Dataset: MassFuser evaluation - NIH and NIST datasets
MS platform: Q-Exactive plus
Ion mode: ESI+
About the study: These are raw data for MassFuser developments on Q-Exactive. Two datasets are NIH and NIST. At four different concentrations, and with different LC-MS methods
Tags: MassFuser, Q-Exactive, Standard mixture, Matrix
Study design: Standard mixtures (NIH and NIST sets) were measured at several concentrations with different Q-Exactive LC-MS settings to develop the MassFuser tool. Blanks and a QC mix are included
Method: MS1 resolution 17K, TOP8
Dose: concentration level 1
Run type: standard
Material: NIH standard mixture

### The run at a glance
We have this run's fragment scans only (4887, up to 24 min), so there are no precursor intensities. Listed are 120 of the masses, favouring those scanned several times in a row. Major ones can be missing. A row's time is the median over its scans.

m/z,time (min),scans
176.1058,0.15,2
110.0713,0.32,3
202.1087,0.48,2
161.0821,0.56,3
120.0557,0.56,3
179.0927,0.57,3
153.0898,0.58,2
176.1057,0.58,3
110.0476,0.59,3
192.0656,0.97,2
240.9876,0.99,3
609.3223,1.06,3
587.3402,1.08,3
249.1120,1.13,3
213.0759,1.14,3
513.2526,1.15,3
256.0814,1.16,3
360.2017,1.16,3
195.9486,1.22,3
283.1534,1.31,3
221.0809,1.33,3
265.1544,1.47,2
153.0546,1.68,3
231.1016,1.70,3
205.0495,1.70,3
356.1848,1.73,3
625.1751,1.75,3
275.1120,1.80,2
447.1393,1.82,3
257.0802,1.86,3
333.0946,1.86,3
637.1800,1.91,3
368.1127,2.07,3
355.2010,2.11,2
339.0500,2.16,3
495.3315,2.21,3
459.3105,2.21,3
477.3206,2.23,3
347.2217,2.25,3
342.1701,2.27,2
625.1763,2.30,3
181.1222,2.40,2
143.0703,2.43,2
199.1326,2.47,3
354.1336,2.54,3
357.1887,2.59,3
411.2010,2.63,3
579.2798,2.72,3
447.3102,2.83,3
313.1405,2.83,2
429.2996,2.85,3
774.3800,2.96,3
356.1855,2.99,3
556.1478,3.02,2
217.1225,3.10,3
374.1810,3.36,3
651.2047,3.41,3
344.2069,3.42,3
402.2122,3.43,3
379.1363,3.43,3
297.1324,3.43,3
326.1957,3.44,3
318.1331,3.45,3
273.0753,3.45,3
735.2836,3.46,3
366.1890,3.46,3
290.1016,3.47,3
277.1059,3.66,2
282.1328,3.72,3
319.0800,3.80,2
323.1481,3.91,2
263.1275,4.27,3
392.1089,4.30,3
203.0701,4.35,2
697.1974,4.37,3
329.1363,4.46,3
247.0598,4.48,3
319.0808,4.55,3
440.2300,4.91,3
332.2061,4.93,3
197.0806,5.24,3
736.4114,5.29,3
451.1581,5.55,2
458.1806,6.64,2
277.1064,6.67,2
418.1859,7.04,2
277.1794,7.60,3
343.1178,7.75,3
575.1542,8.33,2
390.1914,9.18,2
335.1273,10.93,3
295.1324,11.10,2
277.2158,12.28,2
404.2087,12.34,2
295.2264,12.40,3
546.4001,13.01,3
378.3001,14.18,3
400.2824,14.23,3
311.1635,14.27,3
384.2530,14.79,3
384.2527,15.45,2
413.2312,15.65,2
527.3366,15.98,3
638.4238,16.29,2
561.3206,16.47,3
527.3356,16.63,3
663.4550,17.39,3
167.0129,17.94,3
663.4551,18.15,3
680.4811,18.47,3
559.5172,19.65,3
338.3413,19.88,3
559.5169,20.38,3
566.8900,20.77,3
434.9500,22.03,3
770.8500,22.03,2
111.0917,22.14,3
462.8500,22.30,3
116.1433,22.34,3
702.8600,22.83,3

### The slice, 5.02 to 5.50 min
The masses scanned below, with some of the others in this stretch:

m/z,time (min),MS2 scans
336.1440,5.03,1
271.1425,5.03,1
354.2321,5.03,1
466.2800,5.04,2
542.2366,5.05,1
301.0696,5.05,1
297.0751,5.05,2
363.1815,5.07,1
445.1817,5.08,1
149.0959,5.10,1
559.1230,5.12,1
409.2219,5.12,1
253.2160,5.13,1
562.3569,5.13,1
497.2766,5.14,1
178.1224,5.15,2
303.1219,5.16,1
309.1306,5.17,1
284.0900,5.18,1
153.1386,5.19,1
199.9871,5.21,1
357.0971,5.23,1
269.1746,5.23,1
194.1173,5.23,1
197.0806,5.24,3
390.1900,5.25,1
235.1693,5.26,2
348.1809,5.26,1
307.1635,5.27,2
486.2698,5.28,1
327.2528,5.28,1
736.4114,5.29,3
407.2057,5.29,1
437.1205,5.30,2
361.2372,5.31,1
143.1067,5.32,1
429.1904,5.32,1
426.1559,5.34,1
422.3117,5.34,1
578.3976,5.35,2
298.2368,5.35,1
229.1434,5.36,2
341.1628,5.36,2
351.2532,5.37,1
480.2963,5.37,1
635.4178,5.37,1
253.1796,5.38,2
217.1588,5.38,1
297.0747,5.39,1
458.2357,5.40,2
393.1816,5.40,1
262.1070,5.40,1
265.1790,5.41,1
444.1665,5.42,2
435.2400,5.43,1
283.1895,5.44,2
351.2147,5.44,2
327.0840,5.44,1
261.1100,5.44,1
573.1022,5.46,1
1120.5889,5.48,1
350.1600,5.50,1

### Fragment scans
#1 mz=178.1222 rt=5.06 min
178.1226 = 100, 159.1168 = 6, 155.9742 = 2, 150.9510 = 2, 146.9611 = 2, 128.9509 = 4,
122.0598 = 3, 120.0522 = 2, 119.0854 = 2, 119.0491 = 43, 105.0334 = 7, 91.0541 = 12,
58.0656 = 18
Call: [M]+ of C11H16NO; a weak lead is trimethyl(phenacyl)azanium, C[N+](C)(C)CC(=O)c1ccccc1 or something close to it.
Peak assignments: 58.0656 = C3H8N+ (C8H8O lost); 91.0541 = C7H7+ (C4H9NO lost); 105.0334 = C7H5O+ (C4H11N lost); 119.0491 = C8H7O+ (C3H9N lost); 119.0854 = C9H11+ (C2H5NO lost); 122.0598 = C7H8NO+ (C4H8 lost); 178.1226 = C11H16NO+ precursor
Chance of each structure for C11H16NO [M]+: 0.43 trimethyl(phenacyl)azanium, C[N+](C)(C)CC(=O)c1ccccc1; 0.57 other

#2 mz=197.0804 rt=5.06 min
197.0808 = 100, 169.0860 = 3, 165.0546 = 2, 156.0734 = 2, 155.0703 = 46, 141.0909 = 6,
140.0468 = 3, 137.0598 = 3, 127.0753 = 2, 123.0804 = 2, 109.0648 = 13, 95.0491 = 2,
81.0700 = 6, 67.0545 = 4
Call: The ion is C10H13O4+. Possibly formed in the source.
Peak assignments: 67.0545 = C5H7+ (C5H6O4 lost); 81.0700 = C6H9+ (C4H4O4 lost); 95.0491 = C6H7O+ (C4H6O3 lost); 109.0648 = C7H9O+ (C3H4O3 lost); 127.0753 = C7H11O2+ (C3H2O2 lost); 137.0598 = C8H9O2+ (C2H4O2 lost); 141.0909 = C8H13O2+ (C2O2 lost); 155.0703 = C8H11O3+ (C2H2O lost); 165.0546 = C9H9O3+ (CH4O lost); 169.0860 = C9H13O3+ (CO lost); 197.0808 = C10H13O4+ precursor

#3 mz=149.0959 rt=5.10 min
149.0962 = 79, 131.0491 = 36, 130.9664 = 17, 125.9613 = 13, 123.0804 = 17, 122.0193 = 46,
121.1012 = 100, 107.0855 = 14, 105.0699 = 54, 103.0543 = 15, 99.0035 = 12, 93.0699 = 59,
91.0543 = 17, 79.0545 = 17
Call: Likely formula C10H12O ([M+H]+, ion C10H13O+).
Peak assignments: 79.0545 = C6H7+ (C4H6O lost); 91.0543 = C7H7+ (C3H6O lost); 93.0699 = C7H9+ (C3H4O lost); 103.0543 = C8H7+ (C2H6O lost); 105.0699 = C8H9+ (C2H4O lost); 107.0855 = C8H11+ (C2H2O lost); 121.1012 = C9H13+ (CO lost); 123.0804 = C8H11O+ (C2H2 lost); 149.0962 = C10H13O+ precursor
Chance of each structure for C10H12O [M+H]+: 0.06 Mesitaldehyde, Cc1cc(C)c(C=O)c(C)c1; 0.04 2,4,5-trimethylbenzaldehyde, Cc1cc(C)c(C=O)cc1C; 0.90 other

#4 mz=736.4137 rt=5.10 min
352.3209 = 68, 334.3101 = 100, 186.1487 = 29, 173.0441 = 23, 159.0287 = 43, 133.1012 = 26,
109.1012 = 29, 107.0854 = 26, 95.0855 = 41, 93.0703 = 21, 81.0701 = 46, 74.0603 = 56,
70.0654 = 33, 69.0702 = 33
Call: Likely formula C35H61NO15 ([M+H]+, ion C35H62NO15+).
Peak assignments: 69.0702 = C5H9+; 70.0654 = C4H8N+; 74.0603 = C3H8NO+; 81.0701 = C6H9+; 93.0703 = C7H9+; 95.0855 = C7H11+; 107.0854 = C8H11+; 109.1012 = C8H13+; 133.1012 = C10H13+; 159.0287 = C6H7O5+; 173.0441 = C7H9O5+; 186.1487 = C10H20NO2+; 334.3101 = C22H40NO+; 352.3209 = C22H42NO2+

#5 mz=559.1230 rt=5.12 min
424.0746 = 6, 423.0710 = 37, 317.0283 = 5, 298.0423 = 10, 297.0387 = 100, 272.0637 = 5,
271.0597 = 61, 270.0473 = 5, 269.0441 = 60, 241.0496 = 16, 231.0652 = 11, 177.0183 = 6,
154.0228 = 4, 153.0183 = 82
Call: Neutral formula C30H22O11 ([M+H]+); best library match Garcinia biflavonoid 1, SMILES O=C1c2c(O)cc(O)c(C3C(=O)c4c(O)cc(O)cc4OC3c3ccc(O)cc3)c2OC(c2ccc(O)cc2)C1O. The isomer O=C1CC(c2ccc(O)cc2)Oc2c1c(O)cc(O)c2C1C(=O)c2c(O)cc(O)cc2OC1c1ccc(O)c(O)c1 fits about as well.
Peak assignments: 153.0183 = C7H5O4+; 177.0183 = C9H5O4+; 231.0652 = C13H11O4+; 241.0496 = C14H9O4+; 269.0441 = C15H9O5+; 271.0597 = C15H11O5+; 297.0387 = C16H9O6+; 317.0283 = C15H9O8+; 423.0710 = C22H15O9+ (C8H8O2 lost)

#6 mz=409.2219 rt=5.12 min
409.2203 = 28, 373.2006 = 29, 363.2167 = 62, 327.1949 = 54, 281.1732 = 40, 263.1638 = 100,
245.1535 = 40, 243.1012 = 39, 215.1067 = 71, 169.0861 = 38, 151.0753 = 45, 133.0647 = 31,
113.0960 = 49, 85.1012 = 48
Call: Likely formula C22H32O7 ([M+H]+, ion C22H33O7+).
Peak assignments: 85.1012 = C6H13+; 113.0960 = C7H13O+; 133.0647 = C9H9O+; 151.0753 = C9H11O2+; 169.0861 = C9H13O3+; 215.1067 = C14H15O2+ (C8H18O5 lost); 245.1535 = C16H21O2+ (C6H12O5 lost); 263.1638 = C16H23O3+ (C6H10O4 lost); 281.1732 = C16H25O4+ (C6H8O3 lost); 327.1949 = C21H27O3+; 363.2167 = C21H31O5+ (CH2O2 lost); 373.2006 = C22H29O5+ (2 H2O lost); 409.2203 = C22H33O7+ precursor
Chance of each structure for C22H32O7 [M+H]+: 0.41 Trichodermatide A, CCCCCCC1OC23CCC(O)C4(O)OC5=C(C(=O)C(O)CC5)C(CC1O2)C34; 0.59 other

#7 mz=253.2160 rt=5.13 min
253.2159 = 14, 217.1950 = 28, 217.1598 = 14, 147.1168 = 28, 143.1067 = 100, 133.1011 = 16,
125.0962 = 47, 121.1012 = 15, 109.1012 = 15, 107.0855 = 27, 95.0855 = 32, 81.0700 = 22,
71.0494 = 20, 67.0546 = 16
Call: The ion is C16H29O2+.
Peak assignments: 67.0546 = C5H7+ (C11H22O2 lost); 71.0494 = C4H7O+ (C12H22O lost); 81.0700 = C6H9+ (C10H20O2 lost); 95.0855 = C7H11+ (C9H18O2 lost); 107.0855 = C8H11+ (C8H18O2 lost); 109.1012 = C8H13+ (C8H16O2 lost); 121.1012 = C9H13+ (C7H16O2 lost); 125.0962 = C8H13O+ (C8H16O lost); 133.1011 = C10H13+; 143.1067 = C8H15O2+ (C8H14 lost); 217.1950 = C16H25+ (2 H2O lost); 253.2159 = C16H29O2+ precursor

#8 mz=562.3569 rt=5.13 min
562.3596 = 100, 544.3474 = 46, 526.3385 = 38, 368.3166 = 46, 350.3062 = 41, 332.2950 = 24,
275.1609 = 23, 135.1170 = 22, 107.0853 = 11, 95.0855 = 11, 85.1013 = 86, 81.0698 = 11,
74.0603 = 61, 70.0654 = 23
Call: The ion is C28H52NO10+.
Peak assignments: 70.0654 = C4H8N+; 74.0603 = C3H8NO+; 81.0698 = C6H9+; 85.1013 = C6H13+; 95.0855 = C7H11+; 107.0853 = C8H11+; 135.1170 = C10H15+; 332.2950 = C22H38NO+; 350.3062 = C22H40NO2+; 368.3166 = C22H42NO3+ (C6H10O7 lost); 526.3385 = C28H48NO8+ (2 H2O lost); 544.3474 = C28H50NO9+ (H2O lost); 562.3596 = C28H52NO10+ precursor
Chance of each structure for C28H51NO10 [M+H]+: 0.08 CCCCC(C)C(=O)C(CC(C)CC(O)CCCCCC(O)C(O)C(C)N)OC(=O)CC(CC(=O)O)C(=O)O; 0.04 CCCCC(C)C(=O)C(CC(C)CC(O)CCCCC(O)CC(O)C(C)N)OC(=O)CC(CC(=O)O)C(=O)O (in silico); 0.03 CCCCC(C)C(=O)C(CC(C)CCCCCCC(O)C(O)C(O)C(C)N)OC(=O)CC(CC(=O)O)C(=O)O (in silico); 0.85 other

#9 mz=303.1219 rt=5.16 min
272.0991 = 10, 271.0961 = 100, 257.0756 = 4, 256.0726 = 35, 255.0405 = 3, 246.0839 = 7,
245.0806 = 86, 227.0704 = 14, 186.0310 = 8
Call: Formula only (level 4): C17H18O5, [M+H]+.
Peak assignments: 227.0704 = C14H11O3+ (C3H8O2 lost); 245.0806 = C14H13O4+ (C3H6O lost); 256.0726 = C15H12O4+•; 271.0961 = C16H15O4+ (CH4O lost)

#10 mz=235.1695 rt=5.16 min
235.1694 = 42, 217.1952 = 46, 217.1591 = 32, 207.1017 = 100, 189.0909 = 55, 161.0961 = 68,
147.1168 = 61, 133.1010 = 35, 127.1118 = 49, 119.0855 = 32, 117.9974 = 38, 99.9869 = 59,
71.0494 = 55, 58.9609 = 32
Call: The ion is C15H23O2+.
Peak assignments: 71.0494 = C4H7O+ (C11H16O lost); 119.0855 = C9H11+ (C6H12O2 lost); 127.1118 = C8H15O+ (C7H8O lost); 133.1010 = C10H13+ (C5H10O2 lost); 147.1168 = C11H15+ (C4H8O2 lost); 161.0961 = C11H13O+ (C4H10O lost); 217.1591 = C15H21O+ (H2O lost); 235.1694 = C15H23O2+ precursor

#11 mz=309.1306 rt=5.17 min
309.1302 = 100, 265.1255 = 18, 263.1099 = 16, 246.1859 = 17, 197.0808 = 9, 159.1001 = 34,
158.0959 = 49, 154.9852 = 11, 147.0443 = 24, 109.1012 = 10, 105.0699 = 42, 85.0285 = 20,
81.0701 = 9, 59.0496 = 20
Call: Best ion formula, uncertain: C14H22NaO6+. This spectrum alone may not be enough to confirm it.
Peak assignments: 59.0496 = C3H7O+; 81.0701 = C6H9+; 85.0285 = C4H5O2+; 105.0699 = C8H9+; 109.1012 = C8H13+; 147.0443 = C9H7O2+; 197.0808 = C10H13O4+ (C4H9NaO2 lost); 309.1302 = C14H22NaO6+ precursor

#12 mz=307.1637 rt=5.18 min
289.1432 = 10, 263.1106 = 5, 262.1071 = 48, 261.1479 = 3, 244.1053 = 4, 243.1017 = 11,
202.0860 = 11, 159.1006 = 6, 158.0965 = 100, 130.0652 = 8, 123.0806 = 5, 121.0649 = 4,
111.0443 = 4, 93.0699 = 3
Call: The ion is C16H23N2O4+.
Peak assignments: 121.0649 = C8H9O+ (C8H14N2O3 lost); 123.0806 = C8H11O+ (C8H12N2O3 lost); 130.0652 = C9H8N+ (C7H15NO4 lost); 158.0965 = C11H12N+ (C5H11NO4 lost); 202.0860 = C12H12NO2+ (C4H11NO2 lost); 243.1017 = C15H15O3+; 262.1071 = C14H16NO4+ (C2H7N lost)

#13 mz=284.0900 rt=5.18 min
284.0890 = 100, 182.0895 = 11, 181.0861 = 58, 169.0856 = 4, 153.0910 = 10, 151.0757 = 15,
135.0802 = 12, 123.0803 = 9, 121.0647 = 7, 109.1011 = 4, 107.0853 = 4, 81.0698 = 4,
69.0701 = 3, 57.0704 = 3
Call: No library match. Formula candidates: C16H14NO4+, score 0.17. By mass alone: 109.1011 C8H13+, 107.0853 C8H11+, 81.0698 C6H9+, 69.0701 C5H9+, 57.0704 C4H9+.

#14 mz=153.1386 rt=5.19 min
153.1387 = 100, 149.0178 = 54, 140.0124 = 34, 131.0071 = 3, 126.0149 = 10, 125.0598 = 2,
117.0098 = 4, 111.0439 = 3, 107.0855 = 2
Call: Best ion formula, uncertain: C9H17N2+. Another ion of the same compound would help confirm this.

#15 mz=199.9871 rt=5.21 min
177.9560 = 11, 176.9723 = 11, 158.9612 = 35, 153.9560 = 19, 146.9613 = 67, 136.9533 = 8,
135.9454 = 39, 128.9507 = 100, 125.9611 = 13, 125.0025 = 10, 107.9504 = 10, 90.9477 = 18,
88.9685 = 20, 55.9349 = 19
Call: Reads as inorganic or metal-containing ion.

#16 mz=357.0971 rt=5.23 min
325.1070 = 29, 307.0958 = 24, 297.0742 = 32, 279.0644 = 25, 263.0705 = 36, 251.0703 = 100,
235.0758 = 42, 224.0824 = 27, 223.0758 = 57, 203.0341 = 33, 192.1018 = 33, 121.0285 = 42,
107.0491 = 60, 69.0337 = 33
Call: C19H16O7, [M+H]+: Butyrolactone II or an isomer (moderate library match). COC(=O)C1(Cc2ccc(O)cc2)OC(=O)C(O)=C1c1ccc(O)cc1.
Peak assignments: 107.0491 = C7H7O+; 121.0285 = C7H5O2+; 203.0341 = C11H7O4+ (C8H10O3 lost); 223.0758 = C15H11O2+ (C4H6O5 lost); 224.0824 = C15H12O2+•; 235.0758 = C16H11O2+ (C3H6O5 lost); 251.0703 = C16H11O3+ (C3H6O4 lost); 263.0705 = C17H11O3+ (C2H6O4 lost); 279.0644 = C17H11O4+ (C2H6O3 lost)

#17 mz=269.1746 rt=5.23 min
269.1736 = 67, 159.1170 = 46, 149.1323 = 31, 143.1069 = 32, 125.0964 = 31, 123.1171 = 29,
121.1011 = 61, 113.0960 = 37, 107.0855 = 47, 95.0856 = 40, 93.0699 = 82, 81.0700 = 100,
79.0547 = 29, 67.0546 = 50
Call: The ion is C15H25O4+.
Peak assignments: 67.0546 = C5H7+; 79.0547 = C6H7+ (C9H18O4 lost); 81.0700 = C6H9+ (C9H16O4 lost); 93.0699 = C7H9+ (C8H16O4 lost); 95.0856 = C7H11+ (C8H14O4 lost); 107.0855 = C8H11+ (C7H14O4 lost); 113.0960 = C7H13O+ (C8H12O3 lost); 121.1011 = C9H13+ (C6H12O4 lost); 123.1171 = C9H15+ (C6H10O4 lost); 125.0964 = C8H13O+ (C7H12O3 lost); 143.1069 = C8H15O2+ (C7H10O2 lost); 149.1323 = C11H17+ (C4H8O4 lost); 159.1170 = C12H15+; 269.1736 = C15H25O4+ precursor

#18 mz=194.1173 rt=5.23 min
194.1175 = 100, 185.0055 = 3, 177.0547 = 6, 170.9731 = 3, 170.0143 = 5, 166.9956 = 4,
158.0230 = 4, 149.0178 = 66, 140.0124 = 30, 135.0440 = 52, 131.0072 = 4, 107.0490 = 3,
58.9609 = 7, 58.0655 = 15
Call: Likely formula C11H15NO2 ([M+H]+, ion C11H16NO2+).

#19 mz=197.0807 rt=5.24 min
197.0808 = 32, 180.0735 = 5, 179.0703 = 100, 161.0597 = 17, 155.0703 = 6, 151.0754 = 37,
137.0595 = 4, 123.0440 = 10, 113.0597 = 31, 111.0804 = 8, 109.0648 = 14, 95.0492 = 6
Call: The ion is C10H13O4+. Possibly formed in the source.
Peak assignments: 95.0492 = C6H7O+ (C4H6O3 lost); 109.0648 = C7H9O+ (C3H4O3 lost); 111.0804 = C7H11O+ (C3H2O3 lost); 113.0597 = C6H9O2+ (C4H4O2 lost); 123.0440 = C7H7O2+ (C3H6O2 lost); 137.0595 = C8H9O2+ (C2H4O2 lost); 151.0754 = C9H11O2+ (CH2O2 lost); 155.0703 = C8H11O3+ (C2H2O lost); 161.0597 = C10H9O2+ (2 H2O lost); 179.0703 = C10H11O3+ (H2O lost); 197.0808 = C10H13O4+ precursor

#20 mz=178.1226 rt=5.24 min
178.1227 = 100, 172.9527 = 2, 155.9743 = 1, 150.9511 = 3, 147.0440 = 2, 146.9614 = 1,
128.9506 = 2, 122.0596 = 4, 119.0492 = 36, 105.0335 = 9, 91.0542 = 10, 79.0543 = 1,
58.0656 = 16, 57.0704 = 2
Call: [M]+ of C11H16NO; a weak lead is trimethyl(phenacyl)azanium, C[N+](C)(C)CC(=O)c1ccccc1 or something close to it.
Peak assignments: 57.0704 = C4H9+ (C7H7NO lost); 58.0656 = C3H8N+ (C8H8O lost); 79.0543 = C6H7+ (C5H9NO lost); 91.0542 = C7H7+ (C4H9NO lost); 105.0335 = C7H5O+ (C4H11N lost); 119.0492 = C8H7O+ (C3H9N lost); 122.0596 = C7H8NO+ (C4H8 lost); 178.1227 = C11H16NO+ precursor
Chance of each structure for C11H16NO [M]+: 0.43 trimethyl(phenacyl)azanium, C[N+](C)(C)CC(=O)c1ccccc1; 0.57 other

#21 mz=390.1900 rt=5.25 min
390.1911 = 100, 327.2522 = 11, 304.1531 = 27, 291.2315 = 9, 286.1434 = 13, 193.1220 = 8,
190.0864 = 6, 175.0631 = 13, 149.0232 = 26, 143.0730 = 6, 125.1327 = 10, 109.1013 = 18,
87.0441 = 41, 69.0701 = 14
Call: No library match. Formula candidates: C21H28NO6+, score 0.62. Under C21H28NO6+: assigned ions: 304.1531 C17H22NO4+, 286.1434 C17H20NO3+, 193.1220 C12H17O2+, 190.0864 C11H12NO2+, 149.0232 C8H5O3+, 125.1327 C9H17+, 109.1013 C8H13+, 87.0441 C4H7O2+, 69.0701 C5H9+.

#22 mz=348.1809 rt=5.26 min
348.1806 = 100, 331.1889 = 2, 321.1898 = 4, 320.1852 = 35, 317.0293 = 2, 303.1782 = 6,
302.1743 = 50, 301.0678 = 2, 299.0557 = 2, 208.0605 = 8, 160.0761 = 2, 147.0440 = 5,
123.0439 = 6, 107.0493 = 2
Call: Best ion formula, uncertain: C19H26NO5+.
Peak assignments: 123.0439 = C7H7O2+; 147.0440 = C9H7O2+; 208.0605 = C10H10NO4+ (C9H16O lost); 302.1743 = C18H24NO3+ (CH2O2 lost); 320.1852 = C18H26NO4+ (CO lost); 348.1806 = C19H26NO5+ precursor

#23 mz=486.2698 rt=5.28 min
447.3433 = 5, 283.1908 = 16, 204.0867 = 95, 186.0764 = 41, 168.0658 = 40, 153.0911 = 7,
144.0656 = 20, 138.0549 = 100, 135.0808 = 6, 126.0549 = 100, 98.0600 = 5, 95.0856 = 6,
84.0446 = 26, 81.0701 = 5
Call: Likely formula C24H39NO9 ([M+H]+, ion C24H40NO9+).
Peak assignments: 81.0701 = C6H9+; 84.0446 = C4H6NO+; 95.0856 = C7H11+; 98.0600 = C5H8NO+; 126.0549 = C6H8NO2+; 135.0808 = C9H11O+; 138.0549 = C7H8NO2+; 144.0656 = C6H10NO3+; 153.0911 = C9H13O2+; 168.0658 = C8H10NO3+; 186.0764 = C8H12NO4+; 204.0867 = C8H14NO5+; 283.1908 = C16H27O4+

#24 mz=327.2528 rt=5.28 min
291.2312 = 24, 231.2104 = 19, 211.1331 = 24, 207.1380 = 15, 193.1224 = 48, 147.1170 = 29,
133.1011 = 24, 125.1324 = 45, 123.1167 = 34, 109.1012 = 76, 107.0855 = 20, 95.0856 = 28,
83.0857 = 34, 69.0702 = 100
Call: The ion is C19H35O4+.
Peak assignments: 69.0702 = C5H9+; 83.0857 = C6H11+; 95.0856 = C7H11+; 107.0855 = C8H11+; 109.1012 = C8H13+; 123.1167 = C9H15+; 125.1324 = C9H17+; 133.1011 = C10H13+; 147.1170 = C11H15+; 211.1331 = C12H19O3+ (C7H16O lost); 231.2104 = C17H27+; 291.2312 = C19H31O2+ (2 H2O lost)

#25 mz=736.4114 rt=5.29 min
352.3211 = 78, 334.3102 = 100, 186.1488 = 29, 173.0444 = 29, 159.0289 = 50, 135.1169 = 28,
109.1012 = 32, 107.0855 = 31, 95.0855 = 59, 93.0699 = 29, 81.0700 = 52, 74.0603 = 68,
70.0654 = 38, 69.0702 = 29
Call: Best ion formula, uncertain: C35H62NO15+.
Peak assignments: 69.0702 = C5H9+; 70.0654 = C4H8N+; 74.0603 = C3H8NO+; 81.0700 = C6H9+; 93.0699 = C7H9+; 95.0855 = C7H11+; 107.0855 = C8H11+; 109.1012 = C8H13+; 135.1169 = C10H15+; 159.0289 = C6H7O5+; 173.0444 = C7H9O5+; 186.1488 = C10H20NO2+; 334.3102 = C22H40NO+; 352.3211 = C22H42NO2+

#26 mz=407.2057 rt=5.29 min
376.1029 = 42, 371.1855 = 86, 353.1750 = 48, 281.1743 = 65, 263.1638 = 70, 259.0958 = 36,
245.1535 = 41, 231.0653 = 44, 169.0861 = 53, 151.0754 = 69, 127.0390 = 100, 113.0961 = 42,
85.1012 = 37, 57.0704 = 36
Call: Likely formula C22H30O7 ([M+H]+, ion C22H31O7+).
Peak assignments: 57.0704 = C4H9+; 85.1012 = C6H13+; 113.0961 = C7H13O+; 127.0390 = C6H7O3+; 151.0754 = C9H11O2+; 169.0861 = C9H13O3+; 231.0653 = C13H11O4+ (C9H20O3 lost); 245.1535 = C16H21O2+ (C6H10O5 lost); 259.0958 = C15H15O4+ (C7H16O3 lost); 263.1638 = C16H23O3+ (C6H8O4 lost); 281.1743 = C16H25O4+ (C6H6O3 lost); 353.1750 = C22H25O4+ (3 H2O lost); 371.1855 = C22H27O5+ (2 H2O lost)
Chance of each structure for C22H30O7 [M+H]+: 0.17 Trichopsistide B, CCCCCCC1OC23CCC(O)C4(O)Oc5cc(C)oc(=O)c5C(CC1O2)C34; 0.83 other

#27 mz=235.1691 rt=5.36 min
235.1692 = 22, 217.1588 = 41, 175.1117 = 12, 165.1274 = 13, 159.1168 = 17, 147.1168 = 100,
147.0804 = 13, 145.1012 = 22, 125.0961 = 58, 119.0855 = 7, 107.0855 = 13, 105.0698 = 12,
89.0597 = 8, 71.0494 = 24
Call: The ion is C15H23O2+.
Peak assignments: 71.0494 = C4H7O+ (C11H16O lost); 105.0698 = C8H9+ (C7H14O2 lost); 107.0855 = C8H11+ (C7H12O2 lost); 119.0855 = C9H11+ (C6H12O2 lost); 125.0961 = C8H13O+ (C7H10O lost); 145.1012 = C11H13+ (C4H10O2 lost); 147.0804 = C10H11O+ (C5H12O lost); 147.1168 = C11H15+ (C4H8O2 lost); 159.1168 = C12H15+ (C3H8O2 lost); 165.1274 = C11H17O+ (C4H6O lost); 175.1117 = C12H15O+ (C3H8O lost); 217.1588 = C15H21O+ (H2O lost); 235.1692 = C15H23O2+ precursor

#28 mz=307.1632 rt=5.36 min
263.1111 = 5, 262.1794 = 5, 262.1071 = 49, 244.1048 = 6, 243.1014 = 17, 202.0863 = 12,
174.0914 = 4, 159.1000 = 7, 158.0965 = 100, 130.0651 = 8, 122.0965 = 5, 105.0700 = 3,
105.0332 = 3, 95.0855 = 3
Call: The ion is C16H23N2O4+.
Peak assignments: 122.0965 = C8H12N+ (C8H11NO4 lost); 130.0651 = C9H8N+ (C7H15NO4 lost); 158.0965 = C11H12N+ (C5H11NO4 lost); 174.0914 = C11H12NO+ (C5H11NO3 lost); 202.0863 = C12H12NO2+ (C4H11NO2 lost); 243.1014 = C15H15O3+; 262.1071 = C14H16NO4+ (C2H7N lost)

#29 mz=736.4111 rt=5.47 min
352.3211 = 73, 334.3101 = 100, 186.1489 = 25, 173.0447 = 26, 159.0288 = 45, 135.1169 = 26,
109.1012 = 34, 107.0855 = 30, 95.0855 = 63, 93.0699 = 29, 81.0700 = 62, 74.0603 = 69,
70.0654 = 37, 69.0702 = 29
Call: Best ion formula, uncertain: C35H62NO15+.
Peak assignments: 69.0702 = C5H9+; 70.0654 = C4H8N+; 74.0603 = C3H8NO+; 81.0700 = C6H9+; 93.0699 = C7H9+; 95.0855 = C7H11+; 107.0855 = C8H11+; 109.1012 = C8H13+; 135.1169 = C10H15+; 159.0288 = C6H7O5+; 173.0447 = C7H9O5+; 186.1489 = C10H20NO2+; 334.3101 = C22H40NO+; 352.3211 = C22H42NO2+

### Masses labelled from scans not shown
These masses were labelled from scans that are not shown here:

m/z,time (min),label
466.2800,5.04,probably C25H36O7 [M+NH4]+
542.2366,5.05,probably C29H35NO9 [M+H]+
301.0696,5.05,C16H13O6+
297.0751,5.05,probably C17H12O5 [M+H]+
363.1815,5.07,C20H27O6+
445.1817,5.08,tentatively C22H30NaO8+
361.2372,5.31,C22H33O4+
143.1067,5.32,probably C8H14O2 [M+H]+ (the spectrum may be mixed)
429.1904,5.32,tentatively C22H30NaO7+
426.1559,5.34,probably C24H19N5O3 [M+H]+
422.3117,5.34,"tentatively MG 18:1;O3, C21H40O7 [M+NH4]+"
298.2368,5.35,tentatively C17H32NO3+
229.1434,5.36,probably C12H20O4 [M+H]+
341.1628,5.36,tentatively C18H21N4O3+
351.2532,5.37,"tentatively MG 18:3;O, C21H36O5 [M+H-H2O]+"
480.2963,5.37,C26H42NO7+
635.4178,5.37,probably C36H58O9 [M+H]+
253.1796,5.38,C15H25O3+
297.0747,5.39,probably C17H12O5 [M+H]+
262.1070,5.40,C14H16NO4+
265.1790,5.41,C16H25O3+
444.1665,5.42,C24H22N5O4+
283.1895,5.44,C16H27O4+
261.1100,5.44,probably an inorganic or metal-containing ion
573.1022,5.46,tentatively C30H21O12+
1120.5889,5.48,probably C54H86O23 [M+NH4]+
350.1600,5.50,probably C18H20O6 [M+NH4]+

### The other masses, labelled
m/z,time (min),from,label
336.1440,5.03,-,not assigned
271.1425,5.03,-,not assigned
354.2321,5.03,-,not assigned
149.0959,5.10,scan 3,probably C10H12O [M+H]+
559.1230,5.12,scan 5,"putatively Garcinia biflavonoid 1 or an isomer, C30H22O11 [M+H]+"
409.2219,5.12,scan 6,probably C22H32O7 [M+H]+
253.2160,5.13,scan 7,C16H29O2+
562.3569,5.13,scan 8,C28H52NO10+
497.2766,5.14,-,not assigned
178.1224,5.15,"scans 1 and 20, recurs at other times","tentatively trimethyl(phenacyl)azanium or an isomer, C11H16NO [M]+ (perhaps background, or a peak's tail)"
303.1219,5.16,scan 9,probably C17H18O5 [M+H]+
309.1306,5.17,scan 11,tentatively C14H22NaO6+
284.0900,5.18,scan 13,not assigned
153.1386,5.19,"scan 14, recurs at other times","tentatively C9H17N2+ (perhaps background, or a peak's tail)"
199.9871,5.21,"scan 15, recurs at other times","probably an inorganic or metal-containing ion (perhaps background, or a peak's tail)"
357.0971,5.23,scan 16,"tentatively Butyrolactone II or an isomer, C19H16O7 [M+H]+"
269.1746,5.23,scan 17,C15H25O4+
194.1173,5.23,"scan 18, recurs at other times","probably C11H15NO2 [M+H]+ (perhaps background, or a peak's tail)"
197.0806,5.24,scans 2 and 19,C10H13O4+
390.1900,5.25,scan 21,not assigned
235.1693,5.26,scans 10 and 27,C15H23O2+
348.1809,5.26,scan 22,tentatively C19H26NO5+
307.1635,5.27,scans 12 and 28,C16H23N2O4+
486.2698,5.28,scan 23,probably C24H39NO9 [M+H]+
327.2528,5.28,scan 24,C19H35O4+
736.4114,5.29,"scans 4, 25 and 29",probably C35H61NO15 [M+H]+
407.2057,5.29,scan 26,probably C22H30O7 [M+H]+
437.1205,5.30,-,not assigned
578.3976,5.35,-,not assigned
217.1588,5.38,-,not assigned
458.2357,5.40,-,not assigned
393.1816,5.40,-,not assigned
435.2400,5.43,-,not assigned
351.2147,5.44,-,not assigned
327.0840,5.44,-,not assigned